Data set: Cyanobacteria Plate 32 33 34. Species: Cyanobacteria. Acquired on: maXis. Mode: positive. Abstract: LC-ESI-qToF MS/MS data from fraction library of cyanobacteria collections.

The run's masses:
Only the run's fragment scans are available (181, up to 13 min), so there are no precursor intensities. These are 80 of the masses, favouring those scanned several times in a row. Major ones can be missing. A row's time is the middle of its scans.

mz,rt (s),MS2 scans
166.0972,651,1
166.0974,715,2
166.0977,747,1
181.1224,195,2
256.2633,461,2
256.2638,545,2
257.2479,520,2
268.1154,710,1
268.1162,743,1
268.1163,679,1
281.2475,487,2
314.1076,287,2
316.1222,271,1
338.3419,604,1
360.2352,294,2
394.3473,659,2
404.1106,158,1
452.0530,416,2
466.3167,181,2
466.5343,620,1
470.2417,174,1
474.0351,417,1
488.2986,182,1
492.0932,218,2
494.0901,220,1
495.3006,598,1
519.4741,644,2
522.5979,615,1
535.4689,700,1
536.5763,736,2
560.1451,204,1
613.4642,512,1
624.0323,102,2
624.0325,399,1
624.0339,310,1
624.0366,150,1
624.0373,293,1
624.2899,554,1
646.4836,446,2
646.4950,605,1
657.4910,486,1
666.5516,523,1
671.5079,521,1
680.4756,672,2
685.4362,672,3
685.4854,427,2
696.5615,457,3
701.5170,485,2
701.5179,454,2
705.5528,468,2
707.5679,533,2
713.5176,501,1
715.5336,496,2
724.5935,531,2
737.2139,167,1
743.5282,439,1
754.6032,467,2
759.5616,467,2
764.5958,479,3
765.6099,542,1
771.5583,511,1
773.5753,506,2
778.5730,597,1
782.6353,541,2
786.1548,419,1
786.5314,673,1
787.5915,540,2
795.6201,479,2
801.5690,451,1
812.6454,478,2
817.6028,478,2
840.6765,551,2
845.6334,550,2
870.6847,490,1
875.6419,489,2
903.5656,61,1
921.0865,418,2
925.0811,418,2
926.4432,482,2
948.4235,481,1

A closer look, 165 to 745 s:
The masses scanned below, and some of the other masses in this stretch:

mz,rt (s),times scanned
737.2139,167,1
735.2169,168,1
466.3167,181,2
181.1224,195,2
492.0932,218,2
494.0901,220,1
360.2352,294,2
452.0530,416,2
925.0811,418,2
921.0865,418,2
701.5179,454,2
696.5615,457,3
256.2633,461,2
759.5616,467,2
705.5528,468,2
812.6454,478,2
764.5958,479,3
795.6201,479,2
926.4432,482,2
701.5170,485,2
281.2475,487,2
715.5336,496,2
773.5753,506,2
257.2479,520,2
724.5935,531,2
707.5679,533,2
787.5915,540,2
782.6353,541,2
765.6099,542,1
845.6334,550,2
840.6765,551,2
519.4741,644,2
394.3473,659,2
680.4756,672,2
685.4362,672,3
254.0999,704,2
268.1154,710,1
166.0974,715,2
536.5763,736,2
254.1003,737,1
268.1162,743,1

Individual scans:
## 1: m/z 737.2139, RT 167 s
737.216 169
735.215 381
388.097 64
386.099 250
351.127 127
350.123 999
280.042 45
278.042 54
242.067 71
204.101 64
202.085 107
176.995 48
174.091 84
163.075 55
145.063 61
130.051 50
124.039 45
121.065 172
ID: Fragments with one fitting formula: 130.051 C5H8NO3+, 121.065 C8H9O+. No confident formula. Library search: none.

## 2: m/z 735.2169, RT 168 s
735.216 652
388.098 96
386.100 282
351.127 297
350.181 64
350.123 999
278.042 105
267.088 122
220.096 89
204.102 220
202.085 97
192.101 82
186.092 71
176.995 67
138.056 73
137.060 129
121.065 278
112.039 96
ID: Fragments with one fitting formula: 138.056 C7H8NO2+, 121.065 C8H9O+, 112.039 C5H6NO2+. No confident formula. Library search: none.

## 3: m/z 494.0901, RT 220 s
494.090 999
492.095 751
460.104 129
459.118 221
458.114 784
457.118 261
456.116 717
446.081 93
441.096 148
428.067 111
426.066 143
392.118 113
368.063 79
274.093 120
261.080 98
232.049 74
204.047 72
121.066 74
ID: Mass differences fit HCl to 458.114. Fragments with one fitting formula: 121.066 C8H9O+. No confident formula. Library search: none.

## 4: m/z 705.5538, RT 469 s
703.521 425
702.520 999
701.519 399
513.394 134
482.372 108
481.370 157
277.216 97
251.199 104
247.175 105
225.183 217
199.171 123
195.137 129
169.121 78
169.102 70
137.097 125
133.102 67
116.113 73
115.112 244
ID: Fragments with one fitting formula: 169.102 C13H13+, 137.097 C9H13O+, 133.102 C10H13+. No confident formula. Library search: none.

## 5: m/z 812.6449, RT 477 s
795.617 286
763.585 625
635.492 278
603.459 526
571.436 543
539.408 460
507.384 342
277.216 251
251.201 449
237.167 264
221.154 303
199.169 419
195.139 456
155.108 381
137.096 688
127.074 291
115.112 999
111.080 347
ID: Mass differences fit NH3 to 795.617. Fragments with one fitting formula: 115.112 C7H15O+. No confident formula. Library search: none.

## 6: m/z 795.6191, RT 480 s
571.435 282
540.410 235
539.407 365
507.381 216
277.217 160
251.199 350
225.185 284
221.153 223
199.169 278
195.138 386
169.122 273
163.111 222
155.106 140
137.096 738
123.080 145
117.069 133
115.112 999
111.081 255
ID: Fragments with one fitting formula: 137.096 C9H13O+, 117.069 C9H9+. No confident formula. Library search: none.

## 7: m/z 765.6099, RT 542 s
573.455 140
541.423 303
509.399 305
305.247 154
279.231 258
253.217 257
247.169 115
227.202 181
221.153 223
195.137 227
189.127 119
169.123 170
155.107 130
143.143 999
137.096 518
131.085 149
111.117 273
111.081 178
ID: Fragments with one fitting formula: 143.143 C9H19O+, 137.096 C9H13O+, 131.085 C10H11+, 111.117 C8H15+. No confident formula. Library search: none.

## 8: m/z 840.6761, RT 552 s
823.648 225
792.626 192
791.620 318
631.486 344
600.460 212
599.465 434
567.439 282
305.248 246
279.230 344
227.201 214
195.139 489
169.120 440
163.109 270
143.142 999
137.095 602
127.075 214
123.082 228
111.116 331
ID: Mass differences fit NH3 to 823.648. Fragments with one fitting formula: 111.116 C8H15+. No confident formula. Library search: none.

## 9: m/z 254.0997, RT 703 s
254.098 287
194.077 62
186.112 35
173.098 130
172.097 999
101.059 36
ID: C10H17NNaO5+; most likely C10H17NO5 as [M+Na]+. No structure assigned. Likely class: Carboxylic acids and derivatives.
Chance of each structure for C10H17NO5 [M+Na]+:
- 2-[acetyl(2-acetyloxyethyl)amino]ethyl acetate, CC(=O)OCCN(CCOC(C)=O)C(C)=O 0.42
- (2-acetamido-3-acetyloxybutyl) acetate, CC(=O)NC(COC(C)=O)C(C)OC(C)=O 0.04
- CC(=O)OCC(COC(C)=O)N(C)C(C)=O (in silico) 0.03
- other 0.51
Peak formulas, by exact mass:
- 172.097: C8H14NO3+ (loss of C2H3NaO2)
- 194.077: C8H13NNaO3+ (loss of C2H4O2)
- 254.098: C10H17NNaO5+ precursor

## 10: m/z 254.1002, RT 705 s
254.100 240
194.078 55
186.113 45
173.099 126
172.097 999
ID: C10H17NNaO5+; most likely C10H17NO5 as [M+Na]+. No structure assigned.
Chance of each structure for C10H17NO5 [M+Na]+:
- 2-[acetyl(2-acetyloxyethyl)amino]ethyl acetate, CC(=O)OCCN(CCOC(C)=O)C(C)=O 0.42
- (2-acetamido-3-acetyloxybutyl) acetate, CC(=O)NC(COC(C)=O)C(C)OC(C)=O 0.04
- CC(=O)OCC(COC(C)=O)N(C)C(C)=O (in silico) 0.03
- other 0.51
Peak formulas, by exact mass:
- 172.097: C8H14NO3+ (loss of C2H3NaO2)
- 186.113: C9H16NO3+ (loss of CHNaO2)
- 194.078: C8H13NNaO3+ (loss of C2H4O2)
- 254.100: C10H17NNaO5+ precursor

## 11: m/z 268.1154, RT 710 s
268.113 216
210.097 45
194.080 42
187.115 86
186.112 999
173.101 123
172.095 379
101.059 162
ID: C11H19NNaO5+; most likely C11H19NO5 as [M+Na]+. No structure assigned. Likely class: Carboxylic acids and derivatives.
Chance of each structure for C11H19NO5 [M+Na]+:
- CCC(=O)OCCN(CCOC(C)=O)C(C)=O (in silico) 0.11
- 2-[formyl(2-propanoyloxyethyl)amino]ethyl propanoate, CCC(=O)OCCN(C=O)CCOC(=O)CC 0.09
- other 0.80
Peak formulas, by exact mass:
- 101.059: C5H9O2+
- 172.095: C6H15NNaO3+ (loss of C5H4O2)
- 186.112: C9H16NO3+ (loss of C2H3NaO2)
- 194.080: C10H12NO3+
- 268.113: C11H19NNaO5+ precursor

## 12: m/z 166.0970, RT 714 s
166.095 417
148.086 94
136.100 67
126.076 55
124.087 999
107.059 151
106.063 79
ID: C8H12N3O+; most likely C8H11N3O as [M+H]+. No structure assigned.
Peak formulas, by exact mass:
- 124.087: C6H10N3+ (loss of C2H2O)
- 148.086: C8H10N3+ (loss of H2O)

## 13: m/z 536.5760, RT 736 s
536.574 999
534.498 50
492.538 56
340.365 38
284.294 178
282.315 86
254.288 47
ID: Best ion formula, uncertain: C36H74NO+.
Peak formulas, by exact mass:
- 282.315: C19H40N+
- 284.294: C18H38NO+
- 536.574: C36H74NO+ precursor

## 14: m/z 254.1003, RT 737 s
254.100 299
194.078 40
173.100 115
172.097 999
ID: C10H17NNaO5+; most likely C10H17NO5 as [M+Na]+. No structure assigned.
Chance of each structure for C10H17NO5 [M+Na]+:
- 2-[acetyl(2-acetyloxyethyl)amino]ethyl acetate, CC(=O)OCCN(CCOC(C)=O)C(C)=O 0.42
- (2-acetamido-3-acetyloxybutyl) acetate, CC(=O)NC(COC(C)=O)C(C)OC(C)=O 0.04
- CC(=O)OCC(COC(C)=O)N(C)C(C)=O (in silico) 0.03
- other 0.51
Peak formulas, by exact mass:
- 172.097: C8H14NO3+ (loss of C2H3NaO2)
- 194.078: C8H13NNaO3+ (loss of C2H4O2)
- 254.100: C10H17NNaO5+ precursor

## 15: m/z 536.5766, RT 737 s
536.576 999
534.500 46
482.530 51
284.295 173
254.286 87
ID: The ion is C36H74NO+.
Chance of each structure for C36H73NO [M+H]+:
- N-octadecyloctadecanamide, CCCCCCCCCCCCCCCCCCNC(=O)CCCCCCCCCCCCCCCCC 0.32
- 16-methyl-N-(16-methylheptadecyl)heptadecanamide, CC(C)CCCCCCCCCCCCCCCNC(=O)CCCCCCCCCCCCCCC(C)C 0.09
- other 0.59
Peak formulas, by exact mass:
- 254.286: C17H36N+
- 284.295: C18H38NO+
- 482.530: C32H68NO+ (loss of C4H6)
- 536.576: C36H74NO+ precursor

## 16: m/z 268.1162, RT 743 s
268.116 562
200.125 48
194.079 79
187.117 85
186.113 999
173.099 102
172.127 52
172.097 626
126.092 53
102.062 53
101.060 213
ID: C11H19NNaO5+; most likely C11H19NO5 as [M+Na]+. No structure assigned.
Chance of each structure for C11H19NO5 [M+Na]+:
- CCC(=O)OCCN(CCOC(C)=O)C(C)=O (in silico) 0.11
- 2-[formyl(2-propanoyloxyethyl)amino]ethyl propanoate, CCC(=O)OCCN(C=O)CCOC(=O)CC 0.09
- other 0.80
Peak formulas, by exact mass:
- 101.060: C5H9O2+
- 172.097: C8H14NO3+ (loss of C3H5NaO2)
- 186.113: C9H16NO3+ (loss of C2H3NaO2)
- 194.079: C8H13NNaO3+ (loss of C3H6O2)
- 268.116: C11H19NNaO5+ precursor

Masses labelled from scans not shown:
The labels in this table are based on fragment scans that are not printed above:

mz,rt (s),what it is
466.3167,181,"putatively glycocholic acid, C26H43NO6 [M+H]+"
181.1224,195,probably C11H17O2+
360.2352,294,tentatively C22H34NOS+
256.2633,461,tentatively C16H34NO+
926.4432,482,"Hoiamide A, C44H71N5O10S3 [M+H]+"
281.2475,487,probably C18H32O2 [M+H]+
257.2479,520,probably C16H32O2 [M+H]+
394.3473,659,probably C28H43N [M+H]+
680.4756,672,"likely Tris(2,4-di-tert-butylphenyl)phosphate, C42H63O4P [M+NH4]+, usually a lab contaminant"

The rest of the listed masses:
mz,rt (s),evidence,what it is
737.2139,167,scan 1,not assigned
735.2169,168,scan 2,not assigned
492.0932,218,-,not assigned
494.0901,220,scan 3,not assigned
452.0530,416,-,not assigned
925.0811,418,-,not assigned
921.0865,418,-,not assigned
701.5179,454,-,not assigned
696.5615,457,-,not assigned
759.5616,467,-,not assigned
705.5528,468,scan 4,not assigned
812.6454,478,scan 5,not assigned
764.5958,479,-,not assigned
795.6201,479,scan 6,not assigned
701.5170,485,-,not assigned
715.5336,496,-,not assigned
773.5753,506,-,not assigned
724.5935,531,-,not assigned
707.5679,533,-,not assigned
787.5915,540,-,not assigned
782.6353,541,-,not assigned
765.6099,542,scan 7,not assigned
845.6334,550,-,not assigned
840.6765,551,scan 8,not assigned
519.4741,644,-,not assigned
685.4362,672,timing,"probably [M+Na]+ of the molecule that gives 680.4756 (likely Tris(2,4-di-tert-butylphenyl)phosphate), usually a lab contaminant"
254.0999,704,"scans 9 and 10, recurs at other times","probably C10H17NO5 [M+Na]+ (perhaps background, or a peak's tail)"
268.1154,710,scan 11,probably C11H19NO5 [M+Na]+
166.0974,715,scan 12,probably C8H11N3O [M+H]+
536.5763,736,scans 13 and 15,tentatively C36H74NO+
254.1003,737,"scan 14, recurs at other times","probably C10H17NO5 [M+Na]+ (perhaps background, or a peak's tail)"
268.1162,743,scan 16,probably C11H19NO5 [M+Na]+

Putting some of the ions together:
- At 672 s, 2 masses probably come from one molecule, likely Tris(2,4-di-tert-butylphenyl)phosphate (C42H63O4P), usually a lab contaminant: 680.4756 [M+NH4]+ and 685.4362 [M+Na]+.